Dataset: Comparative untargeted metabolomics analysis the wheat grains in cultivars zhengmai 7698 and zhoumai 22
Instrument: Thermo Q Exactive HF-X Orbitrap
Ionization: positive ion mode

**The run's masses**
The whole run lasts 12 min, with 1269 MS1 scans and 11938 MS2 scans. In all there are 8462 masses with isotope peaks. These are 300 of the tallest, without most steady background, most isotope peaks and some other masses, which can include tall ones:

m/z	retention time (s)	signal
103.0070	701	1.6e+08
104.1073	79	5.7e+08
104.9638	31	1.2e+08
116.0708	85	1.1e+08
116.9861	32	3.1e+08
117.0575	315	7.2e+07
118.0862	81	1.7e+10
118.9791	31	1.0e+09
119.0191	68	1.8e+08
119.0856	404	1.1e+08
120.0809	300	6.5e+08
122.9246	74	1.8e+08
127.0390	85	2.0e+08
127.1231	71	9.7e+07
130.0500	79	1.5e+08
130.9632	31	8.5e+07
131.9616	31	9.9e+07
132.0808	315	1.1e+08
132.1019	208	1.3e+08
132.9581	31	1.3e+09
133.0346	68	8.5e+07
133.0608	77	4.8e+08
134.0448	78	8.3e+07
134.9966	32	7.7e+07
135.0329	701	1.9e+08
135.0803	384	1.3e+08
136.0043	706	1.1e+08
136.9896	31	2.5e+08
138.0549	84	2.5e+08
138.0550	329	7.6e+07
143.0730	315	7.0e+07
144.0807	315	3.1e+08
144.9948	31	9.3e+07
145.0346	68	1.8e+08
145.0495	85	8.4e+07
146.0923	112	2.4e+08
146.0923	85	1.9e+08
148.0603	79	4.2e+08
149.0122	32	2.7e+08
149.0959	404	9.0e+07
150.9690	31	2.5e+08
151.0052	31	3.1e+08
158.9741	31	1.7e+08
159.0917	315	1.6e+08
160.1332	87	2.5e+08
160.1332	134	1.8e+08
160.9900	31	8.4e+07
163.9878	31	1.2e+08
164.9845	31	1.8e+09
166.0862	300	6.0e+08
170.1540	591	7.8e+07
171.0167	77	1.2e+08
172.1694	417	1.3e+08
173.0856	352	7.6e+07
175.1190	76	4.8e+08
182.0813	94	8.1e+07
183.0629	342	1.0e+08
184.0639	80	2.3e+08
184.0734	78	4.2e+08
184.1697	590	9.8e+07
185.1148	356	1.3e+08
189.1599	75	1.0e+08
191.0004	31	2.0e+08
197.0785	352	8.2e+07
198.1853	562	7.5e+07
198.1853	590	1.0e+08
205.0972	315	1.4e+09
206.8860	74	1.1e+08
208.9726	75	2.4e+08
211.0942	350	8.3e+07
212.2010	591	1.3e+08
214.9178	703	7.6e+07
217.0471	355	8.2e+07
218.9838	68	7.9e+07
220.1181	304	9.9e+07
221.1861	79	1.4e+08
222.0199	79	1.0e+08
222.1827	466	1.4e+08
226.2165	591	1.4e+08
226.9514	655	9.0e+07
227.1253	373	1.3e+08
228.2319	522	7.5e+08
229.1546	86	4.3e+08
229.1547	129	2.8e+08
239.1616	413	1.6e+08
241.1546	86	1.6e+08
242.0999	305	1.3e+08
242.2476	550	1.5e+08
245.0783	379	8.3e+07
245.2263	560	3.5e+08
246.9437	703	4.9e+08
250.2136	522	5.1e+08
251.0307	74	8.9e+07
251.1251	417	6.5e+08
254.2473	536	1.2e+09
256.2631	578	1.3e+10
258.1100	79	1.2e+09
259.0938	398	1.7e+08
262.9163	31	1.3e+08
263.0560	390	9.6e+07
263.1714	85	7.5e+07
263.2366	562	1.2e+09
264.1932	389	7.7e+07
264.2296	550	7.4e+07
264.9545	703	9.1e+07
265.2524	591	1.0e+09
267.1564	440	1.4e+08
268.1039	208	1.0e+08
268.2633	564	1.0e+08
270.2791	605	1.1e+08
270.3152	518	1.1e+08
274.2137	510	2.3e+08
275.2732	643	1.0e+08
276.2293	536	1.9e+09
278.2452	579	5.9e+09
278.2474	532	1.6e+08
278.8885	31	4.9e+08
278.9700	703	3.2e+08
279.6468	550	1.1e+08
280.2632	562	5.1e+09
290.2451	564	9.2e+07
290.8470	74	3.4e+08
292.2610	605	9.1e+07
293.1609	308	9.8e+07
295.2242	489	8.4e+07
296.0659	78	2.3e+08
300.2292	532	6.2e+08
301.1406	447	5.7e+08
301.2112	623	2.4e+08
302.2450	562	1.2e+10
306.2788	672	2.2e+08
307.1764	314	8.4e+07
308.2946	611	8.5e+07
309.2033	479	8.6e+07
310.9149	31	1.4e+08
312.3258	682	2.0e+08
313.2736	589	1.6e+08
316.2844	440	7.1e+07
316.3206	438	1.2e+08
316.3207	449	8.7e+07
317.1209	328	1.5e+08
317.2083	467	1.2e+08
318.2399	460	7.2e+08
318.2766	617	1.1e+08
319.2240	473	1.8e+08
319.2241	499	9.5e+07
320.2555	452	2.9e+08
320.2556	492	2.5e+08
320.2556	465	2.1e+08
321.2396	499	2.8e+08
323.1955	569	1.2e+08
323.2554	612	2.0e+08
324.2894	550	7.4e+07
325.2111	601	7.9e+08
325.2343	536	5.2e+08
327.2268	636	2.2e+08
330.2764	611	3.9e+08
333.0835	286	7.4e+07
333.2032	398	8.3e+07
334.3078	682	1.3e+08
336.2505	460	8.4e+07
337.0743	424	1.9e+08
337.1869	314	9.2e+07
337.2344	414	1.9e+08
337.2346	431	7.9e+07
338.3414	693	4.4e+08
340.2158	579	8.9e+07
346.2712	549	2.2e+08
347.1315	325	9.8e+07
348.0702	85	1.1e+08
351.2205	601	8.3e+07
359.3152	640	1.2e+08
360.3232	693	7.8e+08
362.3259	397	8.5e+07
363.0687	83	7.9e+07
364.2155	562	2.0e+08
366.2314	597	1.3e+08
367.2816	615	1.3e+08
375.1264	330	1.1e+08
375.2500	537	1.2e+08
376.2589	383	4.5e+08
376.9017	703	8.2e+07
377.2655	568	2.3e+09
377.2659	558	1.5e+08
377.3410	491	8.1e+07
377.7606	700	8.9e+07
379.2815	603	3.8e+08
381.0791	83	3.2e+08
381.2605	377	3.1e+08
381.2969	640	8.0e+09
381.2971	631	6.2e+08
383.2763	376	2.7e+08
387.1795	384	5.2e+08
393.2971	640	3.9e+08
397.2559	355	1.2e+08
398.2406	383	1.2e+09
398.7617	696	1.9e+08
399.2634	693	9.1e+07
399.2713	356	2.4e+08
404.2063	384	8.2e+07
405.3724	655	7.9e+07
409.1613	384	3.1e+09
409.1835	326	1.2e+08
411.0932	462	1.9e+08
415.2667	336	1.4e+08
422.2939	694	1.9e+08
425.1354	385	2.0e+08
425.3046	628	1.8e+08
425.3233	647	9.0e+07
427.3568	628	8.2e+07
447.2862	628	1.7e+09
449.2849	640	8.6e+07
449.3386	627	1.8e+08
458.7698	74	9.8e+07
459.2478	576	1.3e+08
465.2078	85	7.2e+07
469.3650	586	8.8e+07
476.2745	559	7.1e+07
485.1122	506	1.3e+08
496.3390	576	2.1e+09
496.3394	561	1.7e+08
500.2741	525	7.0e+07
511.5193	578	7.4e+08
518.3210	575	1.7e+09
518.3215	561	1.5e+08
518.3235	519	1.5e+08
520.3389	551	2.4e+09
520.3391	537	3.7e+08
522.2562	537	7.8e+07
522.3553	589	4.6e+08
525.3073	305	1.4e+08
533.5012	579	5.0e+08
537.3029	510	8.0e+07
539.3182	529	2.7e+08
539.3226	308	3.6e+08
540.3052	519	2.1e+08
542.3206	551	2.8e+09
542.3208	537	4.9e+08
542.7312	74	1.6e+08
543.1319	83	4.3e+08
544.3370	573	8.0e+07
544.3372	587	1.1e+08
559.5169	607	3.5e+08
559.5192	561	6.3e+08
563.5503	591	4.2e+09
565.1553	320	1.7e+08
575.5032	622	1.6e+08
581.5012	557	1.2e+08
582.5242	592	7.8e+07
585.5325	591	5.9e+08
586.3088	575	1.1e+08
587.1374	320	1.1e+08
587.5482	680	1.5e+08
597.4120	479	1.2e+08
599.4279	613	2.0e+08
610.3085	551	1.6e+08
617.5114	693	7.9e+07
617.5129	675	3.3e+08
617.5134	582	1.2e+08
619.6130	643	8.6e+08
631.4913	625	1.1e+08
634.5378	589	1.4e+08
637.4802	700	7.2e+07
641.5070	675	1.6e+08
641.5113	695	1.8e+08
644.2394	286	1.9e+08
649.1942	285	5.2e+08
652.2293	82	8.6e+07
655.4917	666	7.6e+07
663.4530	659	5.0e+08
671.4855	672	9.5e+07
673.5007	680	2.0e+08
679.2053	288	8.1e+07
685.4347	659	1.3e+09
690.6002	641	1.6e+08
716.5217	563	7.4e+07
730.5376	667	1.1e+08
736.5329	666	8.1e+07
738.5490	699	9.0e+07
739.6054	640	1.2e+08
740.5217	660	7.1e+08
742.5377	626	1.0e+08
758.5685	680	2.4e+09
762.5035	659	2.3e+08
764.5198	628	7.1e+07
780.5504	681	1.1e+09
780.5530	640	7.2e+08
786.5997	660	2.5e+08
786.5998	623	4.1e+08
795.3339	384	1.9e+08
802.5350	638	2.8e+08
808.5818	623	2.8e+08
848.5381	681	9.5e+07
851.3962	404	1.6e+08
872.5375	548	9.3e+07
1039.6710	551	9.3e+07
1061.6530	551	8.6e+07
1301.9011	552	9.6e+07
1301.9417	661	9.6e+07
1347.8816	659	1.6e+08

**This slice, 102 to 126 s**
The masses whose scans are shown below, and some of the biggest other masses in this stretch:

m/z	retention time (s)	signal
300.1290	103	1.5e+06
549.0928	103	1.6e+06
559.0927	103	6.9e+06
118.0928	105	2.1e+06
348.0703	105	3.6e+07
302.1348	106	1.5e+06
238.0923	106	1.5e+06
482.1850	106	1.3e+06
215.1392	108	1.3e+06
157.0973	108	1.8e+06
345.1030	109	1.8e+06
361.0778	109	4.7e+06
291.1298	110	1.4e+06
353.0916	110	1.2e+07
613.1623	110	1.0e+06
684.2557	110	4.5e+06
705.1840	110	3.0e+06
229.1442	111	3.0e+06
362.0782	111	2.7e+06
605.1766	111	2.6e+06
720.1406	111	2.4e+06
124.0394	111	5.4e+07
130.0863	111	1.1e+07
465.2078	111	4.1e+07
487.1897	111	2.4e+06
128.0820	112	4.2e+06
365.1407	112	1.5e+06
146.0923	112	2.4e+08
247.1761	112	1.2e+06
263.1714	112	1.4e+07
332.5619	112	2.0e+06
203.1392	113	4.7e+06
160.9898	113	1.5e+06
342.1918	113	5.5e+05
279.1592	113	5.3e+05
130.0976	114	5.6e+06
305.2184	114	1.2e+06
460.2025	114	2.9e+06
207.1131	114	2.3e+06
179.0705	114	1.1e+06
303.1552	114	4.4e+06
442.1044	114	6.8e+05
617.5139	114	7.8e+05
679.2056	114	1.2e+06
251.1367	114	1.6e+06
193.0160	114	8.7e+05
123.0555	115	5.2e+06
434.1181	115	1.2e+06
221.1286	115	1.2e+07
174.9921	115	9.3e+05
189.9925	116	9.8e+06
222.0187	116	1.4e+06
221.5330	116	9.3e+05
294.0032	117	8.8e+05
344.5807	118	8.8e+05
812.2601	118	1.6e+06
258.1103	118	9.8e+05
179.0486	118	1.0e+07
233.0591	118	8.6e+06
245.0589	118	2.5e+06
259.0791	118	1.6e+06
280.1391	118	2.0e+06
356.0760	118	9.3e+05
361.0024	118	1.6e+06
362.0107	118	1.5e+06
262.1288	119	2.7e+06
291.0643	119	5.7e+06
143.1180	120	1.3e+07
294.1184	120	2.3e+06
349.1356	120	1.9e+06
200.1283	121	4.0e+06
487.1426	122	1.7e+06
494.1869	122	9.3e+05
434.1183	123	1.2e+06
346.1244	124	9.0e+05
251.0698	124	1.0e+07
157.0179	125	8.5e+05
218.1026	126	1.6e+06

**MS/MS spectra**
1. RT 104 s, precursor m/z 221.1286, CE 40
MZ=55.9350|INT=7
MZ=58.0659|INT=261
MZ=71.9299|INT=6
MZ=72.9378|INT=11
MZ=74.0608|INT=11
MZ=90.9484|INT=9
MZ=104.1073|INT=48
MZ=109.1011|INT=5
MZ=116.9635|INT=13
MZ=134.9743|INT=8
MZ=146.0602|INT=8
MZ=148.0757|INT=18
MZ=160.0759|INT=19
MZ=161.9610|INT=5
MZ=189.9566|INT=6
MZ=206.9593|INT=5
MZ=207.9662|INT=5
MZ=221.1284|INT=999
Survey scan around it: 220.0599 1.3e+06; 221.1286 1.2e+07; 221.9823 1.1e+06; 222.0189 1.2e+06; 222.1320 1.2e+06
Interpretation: Likely formula C12H16N2O2 ([M+H]+, ion C12H17N2O2+). (p = 0.80).
Peaks:
  58.0659 C3H8N+ (C9H9NO2 lost)
  74.0608 C3H8NO+ (C9H9NO lost)
  148.0757 C9H10NO+ (C3H7NO lost)
  160.0759 C10H10NO+ (C2H7NO lost)
  221.1284 C12H17N2O2+ precursor
Candidates for C12H16N2O2 [M+H]+, with the chance of each:
  O=c1cccc2n1CC1CC2CN(CO)C1, p=0.46
  C[N+]1([O-])CC2CC(C1)c1cccc(=O)n1C2, p=0.03
  none of these, p=0.51

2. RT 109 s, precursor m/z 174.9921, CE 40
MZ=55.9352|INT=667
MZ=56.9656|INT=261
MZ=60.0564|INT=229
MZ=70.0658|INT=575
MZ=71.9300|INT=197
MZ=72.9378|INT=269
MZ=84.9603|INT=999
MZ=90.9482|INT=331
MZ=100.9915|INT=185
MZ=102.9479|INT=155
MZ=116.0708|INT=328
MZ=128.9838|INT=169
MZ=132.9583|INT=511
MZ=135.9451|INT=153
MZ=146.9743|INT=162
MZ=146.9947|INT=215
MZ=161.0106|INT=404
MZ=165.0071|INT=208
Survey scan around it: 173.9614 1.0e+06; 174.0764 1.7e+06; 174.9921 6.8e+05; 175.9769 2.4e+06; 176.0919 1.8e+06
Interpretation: No formula scored well. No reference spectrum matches. The spectrum may be mixed.

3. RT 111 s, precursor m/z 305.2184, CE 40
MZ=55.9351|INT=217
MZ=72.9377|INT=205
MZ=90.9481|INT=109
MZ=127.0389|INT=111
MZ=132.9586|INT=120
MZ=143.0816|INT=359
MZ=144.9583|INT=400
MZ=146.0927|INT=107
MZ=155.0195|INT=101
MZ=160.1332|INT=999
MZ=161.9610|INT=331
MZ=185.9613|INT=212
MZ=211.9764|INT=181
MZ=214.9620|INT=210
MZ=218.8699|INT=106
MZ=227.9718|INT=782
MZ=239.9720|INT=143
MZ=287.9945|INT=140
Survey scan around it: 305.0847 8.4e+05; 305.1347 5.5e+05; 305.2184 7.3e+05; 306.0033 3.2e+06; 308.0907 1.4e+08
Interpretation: Low-mass fragments fit 146.0927 C5H12N3O2+, 143.0816 C6H11N2O2+. No formula scored well. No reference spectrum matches. The spectrum may be mixed.

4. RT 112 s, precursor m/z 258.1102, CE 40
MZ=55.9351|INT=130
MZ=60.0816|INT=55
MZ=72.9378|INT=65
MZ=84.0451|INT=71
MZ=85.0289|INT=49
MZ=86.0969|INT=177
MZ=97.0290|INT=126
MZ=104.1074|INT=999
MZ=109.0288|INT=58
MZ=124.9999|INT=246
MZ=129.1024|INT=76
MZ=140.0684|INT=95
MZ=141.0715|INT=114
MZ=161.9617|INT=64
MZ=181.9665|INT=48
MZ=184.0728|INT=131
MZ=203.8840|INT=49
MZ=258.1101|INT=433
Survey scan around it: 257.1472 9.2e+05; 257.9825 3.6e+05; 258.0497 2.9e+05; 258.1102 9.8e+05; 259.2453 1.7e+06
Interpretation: Low-mass fragments fit 109.0288 C6H5O2+, 104.1074 C5H14NO+, 97.0290 C5H5O2+, 86.0969 C5H12N+, 84.0451 C4H6NO+, 60.0816 C3H10N+. Candidate ion formulas, none certain: C8H21NO6P+, score 0.31. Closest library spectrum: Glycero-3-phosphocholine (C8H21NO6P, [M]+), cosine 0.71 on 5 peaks; too weak to name it.

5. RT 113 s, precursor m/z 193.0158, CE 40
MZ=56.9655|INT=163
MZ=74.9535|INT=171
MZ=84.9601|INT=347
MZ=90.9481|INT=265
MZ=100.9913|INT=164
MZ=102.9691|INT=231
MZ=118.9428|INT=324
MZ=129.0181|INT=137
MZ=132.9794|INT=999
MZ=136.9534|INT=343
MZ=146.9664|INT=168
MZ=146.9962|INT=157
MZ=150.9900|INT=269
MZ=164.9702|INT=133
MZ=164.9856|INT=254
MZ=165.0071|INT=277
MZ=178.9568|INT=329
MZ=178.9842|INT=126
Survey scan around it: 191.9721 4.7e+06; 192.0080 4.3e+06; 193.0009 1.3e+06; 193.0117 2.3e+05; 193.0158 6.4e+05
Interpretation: Reads as inorganic or metal-containing ion. (p = 0.80) The spectrum may be mixed.

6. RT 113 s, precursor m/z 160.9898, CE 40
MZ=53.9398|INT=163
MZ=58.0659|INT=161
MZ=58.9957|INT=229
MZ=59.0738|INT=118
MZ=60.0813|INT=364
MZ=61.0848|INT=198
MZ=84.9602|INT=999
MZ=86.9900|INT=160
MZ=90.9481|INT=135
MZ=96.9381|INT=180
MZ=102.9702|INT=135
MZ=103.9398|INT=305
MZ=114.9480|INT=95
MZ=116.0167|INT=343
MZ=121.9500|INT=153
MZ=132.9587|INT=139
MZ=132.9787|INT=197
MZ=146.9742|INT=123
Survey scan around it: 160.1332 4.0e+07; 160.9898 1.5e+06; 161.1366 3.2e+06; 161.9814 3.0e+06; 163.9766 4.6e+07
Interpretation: No formula scored well. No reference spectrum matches. The spectrum may be mixed.

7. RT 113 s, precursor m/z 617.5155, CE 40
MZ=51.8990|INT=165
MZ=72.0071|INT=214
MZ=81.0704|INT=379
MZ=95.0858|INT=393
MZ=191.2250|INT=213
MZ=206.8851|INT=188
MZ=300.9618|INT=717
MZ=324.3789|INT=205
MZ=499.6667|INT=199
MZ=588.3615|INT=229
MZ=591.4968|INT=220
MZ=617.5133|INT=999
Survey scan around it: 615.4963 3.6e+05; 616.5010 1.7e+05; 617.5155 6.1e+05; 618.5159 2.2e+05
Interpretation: Ion formula probably C39H69O5+. Some main peaks are unassigned, so the spectrum may be mixed.

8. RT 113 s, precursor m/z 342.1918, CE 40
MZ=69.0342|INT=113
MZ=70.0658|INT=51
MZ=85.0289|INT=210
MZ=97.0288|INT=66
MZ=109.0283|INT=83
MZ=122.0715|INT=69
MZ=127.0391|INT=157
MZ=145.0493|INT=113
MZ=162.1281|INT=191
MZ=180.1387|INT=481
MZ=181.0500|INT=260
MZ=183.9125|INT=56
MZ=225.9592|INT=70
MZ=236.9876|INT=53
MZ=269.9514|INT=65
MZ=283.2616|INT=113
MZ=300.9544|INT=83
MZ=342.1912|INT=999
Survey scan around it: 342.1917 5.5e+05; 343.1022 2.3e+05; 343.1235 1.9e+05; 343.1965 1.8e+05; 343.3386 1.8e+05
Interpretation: Ion formula probably C17H28NO6+. (p = 0.65).
Peaks:
  69.0342 C4H5O+
  70.0658 C4H8N+
  85.0289 C4H5O2+
  97.0288 C5H5O2+
  109.0283 C6H5O2+
  127.0391 C6H7O3+
  145.0493 C6H9O4+ (C11H19NO2 lost)
  162.1281 C11H16N+ (C6H12O6 lost)
  180.1387 C11H18NO+ (C6H10O5 lost)
  181.0500 C9H9O4+ (C8H19NO2 lost)
  342.1912 C17H28NO6+ precursor

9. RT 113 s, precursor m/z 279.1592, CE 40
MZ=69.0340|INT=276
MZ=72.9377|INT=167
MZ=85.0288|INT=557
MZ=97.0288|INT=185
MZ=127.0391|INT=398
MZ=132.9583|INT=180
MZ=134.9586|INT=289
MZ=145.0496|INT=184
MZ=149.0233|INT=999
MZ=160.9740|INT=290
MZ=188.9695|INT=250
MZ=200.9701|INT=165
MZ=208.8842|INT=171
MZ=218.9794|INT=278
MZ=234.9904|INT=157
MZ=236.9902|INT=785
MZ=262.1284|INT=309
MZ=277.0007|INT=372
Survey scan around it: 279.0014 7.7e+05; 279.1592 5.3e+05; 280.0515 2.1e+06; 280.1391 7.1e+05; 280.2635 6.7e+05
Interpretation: Low-mass fragments fit 97.0288 C5H5O2+, 85.0288 C4H5O2+, 69.0340 C4H5O+. No formula scored well. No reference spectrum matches. The spectrum may be mixed.

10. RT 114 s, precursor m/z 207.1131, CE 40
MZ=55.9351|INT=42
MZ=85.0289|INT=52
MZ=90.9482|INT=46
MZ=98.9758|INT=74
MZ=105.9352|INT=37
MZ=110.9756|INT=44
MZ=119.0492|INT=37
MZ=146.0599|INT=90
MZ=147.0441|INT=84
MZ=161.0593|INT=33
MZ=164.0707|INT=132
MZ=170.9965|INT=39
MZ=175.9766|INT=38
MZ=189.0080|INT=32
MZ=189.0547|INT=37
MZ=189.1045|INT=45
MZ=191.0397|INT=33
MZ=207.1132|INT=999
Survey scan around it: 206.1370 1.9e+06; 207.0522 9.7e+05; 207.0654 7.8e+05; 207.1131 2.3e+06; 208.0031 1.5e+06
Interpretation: Likely formula C11H14N2O2 ([M+H]+, ion C11H15N2O2+). The spectrum may be mixed.

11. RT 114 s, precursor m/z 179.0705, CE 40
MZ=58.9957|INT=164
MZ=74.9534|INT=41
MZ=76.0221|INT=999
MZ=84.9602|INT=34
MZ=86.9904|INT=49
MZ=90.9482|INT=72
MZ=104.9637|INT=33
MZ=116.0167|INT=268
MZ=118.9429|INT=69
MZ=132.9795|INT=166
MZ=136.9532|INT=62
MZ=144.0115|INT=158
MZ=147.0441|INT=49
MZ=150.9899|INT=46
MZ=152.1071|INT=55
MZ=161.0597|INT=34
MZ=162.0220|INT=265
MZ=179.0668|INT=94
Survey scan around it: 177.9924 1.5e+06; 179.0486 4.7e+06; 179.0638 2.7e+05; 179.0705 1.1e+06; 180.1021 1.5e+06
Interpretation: Ion formula probably C10H11O3+. Another ion of the same compound would help confirm this. Some main peaks are unassigned, so the spectrum may be mixed. The spectrum may be mixed.

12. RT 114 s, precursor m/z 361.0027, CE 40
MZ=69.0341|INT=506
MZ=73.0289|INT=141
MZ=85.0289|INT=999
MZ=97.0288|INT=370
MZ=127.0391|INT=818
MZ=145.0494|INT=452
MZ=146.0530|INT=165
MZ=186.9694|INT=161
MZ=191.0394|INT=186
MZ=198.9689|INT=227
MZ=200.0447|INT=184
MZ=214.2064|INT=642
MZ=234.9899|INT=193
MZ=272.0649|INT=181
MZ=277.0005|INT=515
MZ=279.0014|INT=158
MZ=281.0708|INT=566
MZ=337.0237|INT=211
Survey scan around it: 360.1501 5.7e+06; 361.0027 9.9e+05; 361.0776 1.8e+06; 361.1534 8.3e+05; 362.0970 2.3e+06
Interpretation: Low-mass fragments fit 97.0288 C5H5O2+, 85.0289 C4H5O2+, 73.0289 C3H5O2+, 69.0341 C4H5O+. No formula scored well. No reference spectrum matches. The spectrum may be mixed.

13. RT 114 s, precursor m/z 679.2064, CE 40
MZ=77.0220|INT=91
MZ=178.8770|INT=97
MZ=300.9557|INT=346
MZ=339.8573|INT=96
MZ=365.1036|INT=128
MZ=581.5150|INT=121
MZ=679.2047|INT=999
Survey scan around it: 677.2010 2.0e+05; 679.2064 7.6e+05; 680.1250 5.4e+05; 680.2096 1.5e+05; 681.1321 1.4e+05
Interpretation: Ion formula probably C26H40NaO19+. Another ion of the same compound would help confirm this.

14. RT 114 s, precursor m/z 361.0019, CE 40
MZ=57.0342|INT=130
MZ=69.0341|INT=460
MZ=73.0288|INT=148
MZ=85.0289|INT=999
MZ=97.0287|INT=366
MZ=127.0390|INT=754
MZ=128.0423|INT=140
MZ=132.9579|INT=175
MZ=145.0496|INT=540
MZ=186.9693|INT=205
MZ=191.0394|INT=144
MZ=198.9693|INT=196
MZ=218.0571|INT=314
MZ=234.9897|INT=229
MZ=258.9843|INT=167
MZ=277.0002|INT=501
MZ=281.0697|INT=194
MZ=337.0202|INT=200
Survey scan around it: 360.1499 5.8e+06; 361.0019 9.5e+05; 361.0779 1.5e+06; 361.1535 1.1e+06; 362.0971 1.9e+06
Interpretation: Low-mass fragments fit 97.0287 C5H5O2+, 85.0289 C4H5O2+, 73.0288 C3H5O2+, 69.0341 C4H5O+, 57.0342 C3H5O+. No formula scored well. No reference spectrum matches. The spectrum may be mixed.

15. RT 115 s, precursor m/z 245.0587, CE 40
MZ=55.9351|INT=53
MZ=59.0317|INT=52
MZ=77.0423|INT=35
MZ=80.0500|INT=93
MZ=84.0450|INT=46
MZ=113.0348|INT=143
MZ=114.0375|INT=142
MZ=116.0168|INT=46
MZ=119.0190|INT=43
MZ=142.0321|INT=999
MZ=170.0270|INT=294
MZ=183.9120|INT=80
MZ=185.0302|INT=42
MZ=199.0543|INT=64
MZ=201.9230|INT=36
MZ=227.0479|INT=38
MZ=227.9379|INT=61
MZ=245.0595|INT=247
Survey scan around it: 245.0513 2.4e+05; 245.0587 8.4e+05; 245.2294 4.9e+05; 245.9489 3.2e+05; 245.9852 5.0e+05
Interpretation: Ion formula probably C9H13N2O4S+. (p = 0.81) Class: Carboxylic acids and derivatives. May be an in-source fragment. The spectrum may be mixed.
Peaks:
  80.0500 C5H6N+ (C4H7NO4S lost)
  84.0450 C4H6NO+ (C5H7NO3S lost)
  113.0348 C4H5N2O2+ (C5H8O2S lost)
  114.0375 C5H8NS+ (C4H5NO4 lost)
  116.0168 C4H6NOS+ (C5H7NO3 lost)
  142.0321 C6H8NOS+ (C3H5NO3 lost)
  170.0270 C7H8NO2S+ (C2H5NO2 lost)
  199.0543 C8H11N2O2S+ (CH2O2 lost)
  245.0595 C9H13N2O4S+ precursor

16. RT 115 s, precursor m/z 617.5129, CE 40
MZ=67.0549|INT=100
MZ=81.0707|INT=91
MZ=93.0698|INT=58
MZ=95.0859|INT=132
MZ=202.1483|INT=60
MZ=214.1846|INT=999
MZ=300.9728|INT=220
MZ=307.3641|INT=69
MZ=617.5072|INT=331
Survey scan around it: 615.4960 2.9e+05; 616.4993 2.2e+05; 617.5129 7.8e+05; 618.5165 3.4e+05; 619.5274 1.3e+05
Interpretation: Ion formula probably C39H69O5+. Some main peaks are unassigned, so the spectrum may be mixed.

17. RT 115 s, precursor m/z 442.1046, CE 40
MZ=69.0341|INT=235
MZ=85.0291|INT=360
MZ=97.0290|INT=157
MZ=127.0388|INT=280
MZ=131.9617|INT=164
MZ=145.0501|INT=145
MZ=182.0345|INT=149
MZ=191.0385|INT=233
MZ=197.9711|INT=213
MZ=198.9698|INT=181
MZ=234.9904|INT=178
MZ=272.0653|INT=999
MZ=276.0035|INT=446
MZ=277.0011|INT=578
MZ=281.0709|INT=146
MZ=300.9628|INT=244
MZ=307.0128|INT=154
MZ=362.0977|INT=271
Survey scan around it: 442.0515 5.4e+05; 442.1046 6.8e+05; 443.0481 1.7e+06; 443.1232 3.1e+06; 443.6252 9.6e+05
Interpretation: Low-mass fragments fit 97.0290 C5H5O2+, 85.0291 C4H5O2+, 69.0341 C4H5O+. No formula scored well. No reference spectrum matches. The spectrum may be mixed.

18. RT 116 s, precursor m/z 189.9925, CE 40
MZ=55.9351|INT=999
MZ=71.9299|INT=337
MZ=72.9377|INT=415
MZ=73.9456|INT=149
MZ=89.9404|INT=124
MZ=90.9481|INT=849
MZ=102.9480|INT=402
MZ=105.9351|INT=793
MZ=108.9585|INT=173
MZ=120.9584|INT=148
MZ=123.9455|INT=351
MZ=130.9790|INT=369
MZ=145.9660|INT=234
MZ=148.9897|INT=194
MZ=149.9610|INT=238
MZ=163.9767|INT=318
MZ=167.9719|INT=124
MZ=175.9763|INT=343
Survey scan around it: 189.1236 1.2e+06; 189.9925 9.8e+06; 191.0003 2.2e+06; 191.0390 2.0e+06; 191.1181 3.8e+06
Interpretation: Reads as inorganic or metal-containing ion. (p = 0.80)

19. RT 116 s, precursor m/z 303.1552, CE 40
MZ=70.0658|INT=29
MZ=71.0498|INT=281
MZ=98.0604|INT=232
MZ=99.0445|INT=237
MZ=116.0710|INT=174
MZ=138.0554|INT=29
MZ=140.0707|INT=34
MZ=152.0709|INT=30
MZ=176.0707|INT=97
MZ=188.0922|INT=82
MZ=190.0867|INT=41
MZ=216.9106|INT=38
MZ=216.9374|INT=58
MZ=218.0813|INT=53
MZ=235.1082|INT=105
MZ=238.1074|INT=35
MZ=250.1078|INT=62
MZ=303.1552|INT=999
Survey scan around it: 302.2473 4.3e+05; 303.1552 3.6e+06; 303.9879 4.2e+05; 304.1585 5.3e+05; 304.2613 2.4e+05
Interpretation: Ion formula C13H23N2O6+; adduct and structure open. (p = 0.99). Class: Carboxylic acids and derivatives.
Peaks:
  70.0658 C4H8N+
  71.0498 C4H7O+
  98.0604 C5H8NO+
  99.0445 C5H7O2+
  116.0710 C5H10NO2+ (C8H13NO4 lost)
  138.0554 C7H8NO2+ (C6H15NO4 lost)
  140.0707 C7H10NO2+ (C6H13NO4 lost)
  152.0709 C8H10NO2+ (C5H13NO4 lost)
  176.0707 C10H10NO2+
  188.0922 C8H14NO4+ (C5H9NO2 lost)
  190.0867 C11H12NO2+
  218.0813 C12H12NO3+
  235.1082 C12H15N2O3+
  238.1074 C12H16NO4+
  250.1078 C13H16NO4+ (2 H2O + NH3 lost)
  303.1552 C13H23N2O6+ precursor

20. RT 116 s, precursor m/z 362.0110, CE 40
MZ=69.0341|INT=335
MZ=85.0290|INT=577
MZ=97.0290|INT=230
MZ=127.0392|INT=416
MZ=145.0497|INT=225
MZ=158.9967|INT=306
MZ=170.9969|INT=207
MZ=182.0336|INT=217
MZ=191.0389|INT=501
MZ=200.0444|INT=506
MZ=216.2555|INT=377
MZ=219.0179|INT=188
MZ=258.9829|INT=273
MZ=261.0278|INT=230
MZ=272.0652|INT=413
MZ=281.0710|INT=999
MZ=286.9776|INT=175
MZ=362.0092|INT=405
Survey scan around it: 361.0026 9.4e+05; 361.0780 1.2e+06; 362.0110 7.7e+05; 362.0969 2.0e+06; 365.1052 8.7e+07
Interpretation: Low-mass fragments fit 97.0290 C5H5O2+, 85.0290 C4H5O2+, 69.0341 C4H5O+. No formula scored well. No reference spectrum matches. The spectrum may be mixed.

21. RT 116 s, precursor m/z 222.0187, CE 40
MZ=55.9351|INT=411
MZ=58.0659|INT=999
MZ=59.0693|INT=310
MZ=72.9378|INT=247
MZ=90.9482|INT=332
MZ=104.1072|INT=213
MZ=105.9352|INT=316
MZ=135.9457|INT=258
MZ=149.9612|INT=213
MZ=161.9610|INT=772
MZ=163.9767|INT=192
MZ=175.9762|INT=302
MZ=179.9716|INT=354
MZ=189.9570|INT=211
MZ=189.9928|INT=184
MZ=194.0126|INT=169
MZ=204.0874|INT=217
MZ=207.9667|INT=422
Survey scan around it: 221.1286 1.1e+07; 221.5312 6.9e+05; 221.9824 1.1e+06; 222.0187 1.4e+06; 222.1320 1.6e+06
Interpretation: Reads as inorganic or metal-containing ion. (p = 0.80) The spectrum may be mixed.

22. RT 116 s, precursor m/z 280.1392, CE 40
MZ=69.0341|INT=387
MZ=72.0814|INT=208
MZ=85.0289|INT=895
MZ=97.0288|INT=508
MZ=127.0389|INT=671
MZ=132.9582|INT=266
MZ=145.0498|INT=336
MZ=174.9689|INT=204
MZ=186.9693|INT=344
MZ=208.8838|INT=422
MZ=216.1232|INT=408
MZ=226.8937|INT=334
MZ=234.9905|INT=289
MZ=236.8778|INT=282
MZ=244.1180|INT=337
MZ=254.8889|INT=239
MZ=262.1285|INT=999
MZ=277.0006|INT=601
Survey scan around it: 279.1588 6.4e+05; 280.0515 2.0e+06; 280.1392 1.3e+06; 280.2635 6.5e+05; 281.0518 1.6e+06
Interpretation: Likely formula C11H21NO7 ([M+H]+, ion C11H22NO7+). (p = 0.75) The spectrum may be mixed.
Peaks:
  69.0341 C4H5O+
  72.0814 C4H10N+
  85.0289 C4H5O2+ (C7H17NO5 lost)
  97.0288 C5H5O2+
  127.0389 C6H7O3+
  145.0498 C6H9O4+ (C5H13NO3 lost)
  216.1232 C10H18NO4+ (CH2O2 + H2O lost)
  244.1180 C11H18NO5+ (2 H2O lost)
  262.1285 C11H20NO6+ (H2O lost)

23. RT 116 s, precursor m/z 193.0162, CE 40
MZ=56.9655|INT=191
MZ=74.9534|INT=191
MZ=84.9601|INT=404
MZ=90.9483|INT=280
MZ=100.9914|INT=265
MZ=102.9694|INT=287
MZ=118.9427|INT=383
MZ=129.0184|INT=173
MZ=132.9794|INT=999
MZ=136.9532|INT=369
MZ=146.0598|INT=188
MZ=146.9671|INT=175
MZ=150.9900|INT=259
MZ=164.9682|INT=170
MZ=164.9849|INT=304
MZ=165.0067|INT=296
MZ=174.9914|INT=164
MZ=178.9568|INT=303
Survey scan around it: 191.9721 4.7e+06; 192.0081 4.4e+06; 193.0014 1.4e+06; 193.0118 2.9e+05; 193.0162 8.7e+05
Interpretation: Reads as inorganic or metal-containing ion. (p = 0.80) The spectrum may be mixed.

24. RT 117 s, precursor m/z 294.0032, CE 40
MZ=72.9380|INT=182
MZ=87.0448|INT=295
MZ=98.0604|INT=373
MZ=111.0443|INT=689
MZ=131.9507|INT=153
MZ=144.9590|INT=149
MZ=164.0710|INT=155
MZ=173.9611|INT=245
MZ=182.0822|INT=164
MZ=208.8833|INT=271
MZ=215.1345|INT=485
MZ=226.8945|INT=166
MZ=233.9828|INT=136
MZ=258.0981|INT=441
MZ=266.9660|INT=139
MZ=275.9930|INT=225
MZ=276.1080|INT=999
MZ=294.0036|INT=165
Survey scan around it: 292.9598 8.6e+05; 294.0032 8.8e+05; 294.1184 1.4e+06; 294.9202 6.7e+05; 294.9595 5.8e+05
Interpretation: Low-mass fragments fit 98.0604 C5H8NO+, 87.0448 C4H7O2+. No formula scored well. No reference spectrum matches. The spectrum may be mixed.

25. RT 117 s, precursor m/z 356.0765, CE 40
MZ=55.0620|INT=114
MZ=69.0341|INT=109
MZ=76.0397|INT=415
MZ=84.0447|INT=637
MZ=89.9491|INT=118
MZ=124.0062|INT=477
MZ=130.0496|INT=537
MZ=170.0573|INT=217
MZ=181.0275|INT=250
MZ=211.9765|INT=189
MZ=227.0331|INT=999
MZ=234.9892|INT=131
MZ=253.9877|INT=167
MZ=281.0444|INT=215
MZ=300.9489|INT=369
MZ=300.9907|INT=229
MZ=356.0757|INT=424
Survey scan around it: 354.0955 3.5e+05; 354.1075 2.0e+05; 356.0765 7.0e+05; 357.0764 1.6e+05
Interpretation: [M+H]+ of C10H17N3O9S; probably Glutathionesulfonic acid, NC(CCC(=O)NC(CS(=O)(=O)O)C(=O)NCC(=O)O)C(=O)O or a near isomer. (p = 0.72).
Peaks:
  69.0341 C4H5O+
  76.0397 C2H6NO2+
  84.0447 C4H6NO+
  124.0062 C2H6NO3S+
  130.0496 C5H8NO3+
  170.0573 C6H8N3O3+ (C4H10O6S lost)
  227.0331 C5H11N2O6S+ (C5H7NO3 lost)
  234.9892 C5H5N3O6S+•
  281.0444 C8H13N2O7S+ (C2H5NO2 lost)
  356.0757 C10H18N3O9S+ precursor

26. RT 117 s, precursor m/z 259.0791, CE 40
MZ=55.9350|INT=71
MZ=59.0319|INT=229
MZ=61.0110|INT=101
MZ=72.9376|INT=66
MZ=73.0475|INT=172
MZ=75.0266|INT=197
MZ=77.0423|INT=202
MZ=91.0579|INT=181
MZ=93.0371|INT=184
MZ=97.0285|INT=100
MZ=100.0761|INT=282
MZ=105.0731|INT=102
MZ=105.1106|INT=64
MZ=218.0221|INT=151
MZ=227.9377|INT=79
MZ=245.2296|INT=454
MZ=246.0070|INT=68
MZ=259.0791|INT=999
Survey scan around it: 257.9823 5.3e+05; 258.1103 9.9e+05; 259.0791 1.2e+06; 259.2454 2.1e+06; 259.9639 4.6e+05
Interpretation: Low-mass fragments fit 100.0761 C5H10NO+. No formula scored well. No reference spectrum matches. The spectrum may be mixed.

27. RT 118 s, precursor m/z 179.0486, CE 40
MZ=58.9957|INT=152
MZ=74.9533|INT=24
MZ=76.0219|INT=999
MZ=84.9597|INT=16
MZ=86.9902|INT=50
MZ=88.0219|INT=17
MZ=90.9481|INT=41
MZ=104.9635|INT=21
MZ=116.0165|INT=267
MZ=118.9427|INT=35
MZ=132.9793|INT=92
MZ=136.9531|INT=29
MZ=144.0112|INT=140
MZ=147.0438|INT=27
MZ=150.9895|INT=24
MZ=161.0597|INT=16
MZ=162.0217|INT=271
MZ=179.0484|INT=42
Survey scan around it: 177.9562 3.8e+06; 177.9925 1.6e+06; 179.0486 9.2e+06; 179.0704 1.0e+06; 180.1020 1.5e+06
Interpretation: [M+H]+ of C5H10N2O3S. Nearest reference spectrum Cys-gly, NC(CS)C(O)=NCC(=O)O; the fit is partial, so an isomer is as likely. (Organic acids and derivatives / Carboxylic acids and derivatives).
Peaks:
  58.9957 C2H3S+ (C3H8N2O3 lost)
  76.0219 C2H6NS+ (C3H5NO3 lost)
  86.9902 C3H3OS+ (C2H8N2O2 lost)
  116.0165 C4H6NOS+ (CH5NO2 lost)
  144.0112 C5H6NO2S+ (H2O + NH3 lost)
  162.0217 C5H8NO3S+ (NH3 lost)
  179.0484 C5H11N2O3S+ precursor

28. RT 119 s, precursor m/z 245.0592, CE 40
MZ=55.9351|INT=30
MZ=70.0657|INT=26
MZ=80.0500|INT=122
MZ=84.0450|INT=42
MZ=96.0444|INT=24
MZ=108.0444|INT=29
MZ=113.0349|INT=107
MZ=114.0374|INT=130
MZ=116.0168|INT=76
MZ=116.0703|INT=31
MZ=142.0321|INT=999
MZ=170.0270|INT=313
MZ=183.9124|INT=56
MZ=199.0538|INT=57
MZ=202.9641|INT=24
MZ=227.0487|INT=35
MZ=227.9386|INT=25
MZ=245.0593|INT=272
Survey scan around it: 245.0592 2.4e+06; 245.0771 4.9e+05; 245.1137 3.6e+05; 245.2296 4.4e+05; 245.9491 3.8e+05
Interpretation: Ion formula probably C9H13N2O4S+. (p = 0.81). Class: Carboxylic acids and derivatives. May be an in-source fragment.
Peaks:
  80.0500 C5H6N+ (C4H7NO4S lost)
  84.0450 C4H6NO+ (C5H7NO3S lost)
  113.0349 C4H5N2O2+ (C5H8O2S lost)
  114.0374 C5H8NS+ (C4H5NO4 lost)
  116.0168 C4H6NOS+ (C5H7NO3 lost)
  142.0321 C6H8NOS+ (C3H5NO3 lost)
  170.0270 C7H8NO2S+ (C2H5NO2 lost)
  199.0538 C8H11N2O2S+ (CH2O2 lost)
  245.0593 C9H13N2O4S+ precursor

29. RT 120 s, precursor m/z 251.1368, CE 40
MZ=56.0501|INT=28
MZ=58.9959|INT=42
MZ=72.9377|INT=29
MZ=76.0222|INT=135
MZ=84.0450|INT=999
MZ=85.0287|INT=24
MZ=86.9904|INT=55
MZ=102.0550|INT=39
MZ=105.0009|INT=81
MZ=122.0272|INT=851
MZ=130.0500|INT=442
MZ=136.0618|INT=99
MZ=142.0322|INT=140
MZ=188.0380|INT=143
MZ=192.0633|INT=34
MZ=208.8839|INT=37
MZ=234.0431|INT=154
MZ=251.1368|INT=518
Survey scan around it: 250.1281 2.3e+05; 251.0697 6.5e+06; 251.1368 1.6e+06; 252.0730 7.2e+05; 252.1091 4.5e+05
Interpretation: Ion formula C11H20N2NaO3+; adduct and structure open. Another ion of the same compound would help confirm this. (p = 0.97).
Peaks:
  84.0450 C4H6NO+ (C7H14NNaO2 lost)
  130.0500 C5H8NO3+ (C6H12NNa lost)
  251.1368 C11H20N2NaO3+ precursor

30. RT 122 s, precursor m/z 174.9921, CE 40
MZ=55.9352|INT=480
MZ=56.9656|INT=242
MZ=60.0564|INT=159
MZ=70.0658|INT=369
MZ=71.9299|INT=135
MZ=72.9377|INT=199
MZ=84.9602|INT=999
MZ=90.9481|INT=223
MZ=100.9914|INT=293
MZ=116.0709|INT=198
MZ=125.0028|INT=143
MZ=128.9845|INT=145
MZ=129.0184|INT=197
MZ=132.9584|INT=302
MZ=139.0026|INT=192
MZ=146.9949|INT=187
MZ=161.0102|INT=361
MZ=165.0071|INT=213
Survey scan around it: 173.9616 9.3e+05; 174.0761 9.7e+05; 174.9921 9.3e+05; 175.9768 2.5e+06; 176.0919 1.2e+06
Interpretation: No formula scored well. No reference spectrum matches. The spectrum may be mixed.

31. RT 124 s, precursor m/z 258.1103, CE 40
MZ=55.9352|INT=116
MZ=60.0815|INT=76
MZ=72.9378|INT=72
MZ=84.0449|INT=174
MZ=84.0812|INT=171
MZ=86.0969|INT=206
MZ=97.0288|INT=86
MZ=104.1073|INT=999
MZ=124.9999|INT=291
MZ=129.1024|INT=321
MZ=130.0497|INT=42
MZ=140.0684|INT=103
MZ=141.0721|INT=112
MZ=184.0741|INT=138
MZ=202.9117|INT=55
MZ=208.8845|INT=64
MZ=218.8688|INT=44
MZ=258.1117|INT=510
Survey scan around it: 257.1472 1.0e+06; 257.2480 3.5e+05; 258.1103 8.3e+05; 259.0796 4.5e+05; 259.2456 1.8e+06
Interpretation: Low-mass fragments fit 104.1073 C5H14NO+, 97.0288 C5H5O2+, 86.0969 C5H12N+, 84.0812 C5H10N+, 84.0449 C4H6NO+, 60.0815 C3H10N+. No formula scored well. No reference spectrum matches.

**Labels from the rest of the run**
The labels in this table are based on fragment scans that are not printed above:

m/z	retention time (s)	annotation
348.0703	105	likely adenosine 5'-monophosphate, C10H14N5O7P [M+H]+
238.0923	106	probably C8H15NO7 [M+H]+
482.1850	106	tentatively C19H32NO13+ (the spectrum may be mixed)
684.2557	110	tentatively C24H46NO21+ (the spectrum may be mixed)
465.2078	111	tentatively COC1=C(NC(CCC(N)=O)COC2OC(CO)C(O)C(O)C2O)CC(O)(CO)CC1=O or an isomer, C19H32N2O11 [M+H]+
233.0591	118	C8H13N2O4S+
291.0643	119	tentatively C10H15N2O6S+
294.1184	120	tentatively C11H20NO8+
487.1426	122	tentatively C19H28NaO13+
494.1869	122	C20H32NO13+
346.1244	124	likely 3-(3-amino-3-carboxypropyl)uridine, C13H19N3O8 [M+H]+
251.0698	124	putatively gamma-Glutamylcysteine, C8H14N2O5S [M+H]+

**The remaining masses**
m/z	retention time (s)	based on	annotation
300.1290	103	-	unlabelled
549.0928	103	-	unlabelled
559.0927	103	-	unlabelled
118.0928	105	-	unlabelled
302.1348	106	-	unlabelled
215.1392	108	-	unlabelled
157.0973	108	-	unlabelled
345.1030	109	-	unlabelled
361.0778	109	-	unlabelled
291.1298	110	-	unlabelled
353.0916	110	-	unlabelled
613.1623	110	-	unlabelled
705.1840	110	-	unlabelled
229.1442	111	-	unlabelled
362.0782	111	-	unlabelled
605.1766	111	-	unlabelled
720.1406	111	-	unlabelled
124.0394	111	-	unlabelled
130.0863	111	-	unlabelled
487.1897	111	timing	probably [M+Na]+ of the molecule that gives 465.2078 (C19H32N2O11)
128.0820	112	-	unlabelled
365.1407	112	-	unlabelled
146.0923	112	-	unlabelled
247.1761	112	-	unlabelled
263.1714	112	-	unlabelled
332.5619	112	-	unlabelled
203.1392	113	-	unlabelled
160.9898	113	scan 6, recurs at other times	unlabelled (perhaps background, or a peak's tail)
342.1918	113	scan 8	tentatively C17H28NO6+
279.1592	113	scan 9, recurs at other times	unlabelled (perhaps background, or a peak's tail)
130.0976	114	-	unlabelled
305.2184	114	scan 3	unlabelled
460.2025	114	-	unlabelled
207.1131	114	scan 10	probably C11H14N2O2 [M+H]+ (the spectrum may be mixed)
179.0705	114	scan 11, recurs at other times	tentatively C10H11O3+ (the spectrum may be mixed) (perhaps background, or a peak's tail)
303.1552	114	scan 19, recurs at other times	C13H23N2O6+ (perhaps background, or a peak's tail)
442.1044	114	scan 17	unlabelled
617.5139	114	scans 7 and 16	tentatively C39H69O5+ (the spectrum may be mixed)
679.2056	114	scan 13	tentatively C26H40NaO19+
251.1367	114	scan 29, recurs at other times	probably C11H20N2NaO3+ (perhaps background, or a peak's tail)
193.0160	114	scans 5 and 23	probably an inorganic or metal-containing ion
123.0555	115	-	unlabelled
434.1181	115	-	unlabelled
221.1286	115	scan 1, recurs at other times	probably C12H16N2O2 [M+H]+ (perhaps background, or a peak's tail)
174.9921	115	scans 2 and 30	unlabelled
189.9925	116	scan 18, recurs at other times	probably an inorganic or metal-containing ion (perhaps background, or a peak's tail)
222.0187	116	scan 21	probably an inorganic or metal-containing ion
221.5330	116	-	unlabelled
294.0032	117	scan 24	unlabelled
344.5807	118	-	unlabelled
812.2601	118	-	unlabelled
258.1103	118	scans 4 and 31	unlabelled
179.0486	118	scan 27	tentatively Cys-gly or an isomer, C5H10N2O3S [M+H]+
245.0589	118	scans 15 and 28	tentatively C9H13N2O4S+ (the spectrum may be mixed)
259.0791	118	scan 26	unlabelled
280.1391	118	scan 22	probably C11H21NO7 [M+H]+ (the spectrum may be mixed)
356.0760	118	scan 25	likely Glutathionesulfonic acid or an isomer, C10H17N3O9S [M+H]+
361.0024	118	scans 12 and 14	unlabelled
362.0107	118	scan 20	unlabelled
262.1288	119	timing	probably [M+H-H2O]+ of the molecule that gives 280.1391 (C11H21NO7)
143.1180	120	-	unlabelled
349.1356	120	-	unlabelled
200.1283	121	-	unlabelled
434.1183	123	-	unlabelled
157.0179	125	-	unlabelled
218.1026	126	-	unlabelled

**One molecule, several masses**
- At 111 s, 2 masses probably come from one molecule, tentatively COC1=C(NC(CCC(N)=O)COC2OC(CO)C(O)C(O)C2O)CC(O)(CO)CC1=O or an isomer (C19H32N2O11): 465.2078 [M+H]+ and 487.1897 [M+Na]+.
- At 118 s, 2 masses probably come from one molecule, C11H21NO7: 280.1391 [M+H]+ and 262.1288 [M+H-H2O]+.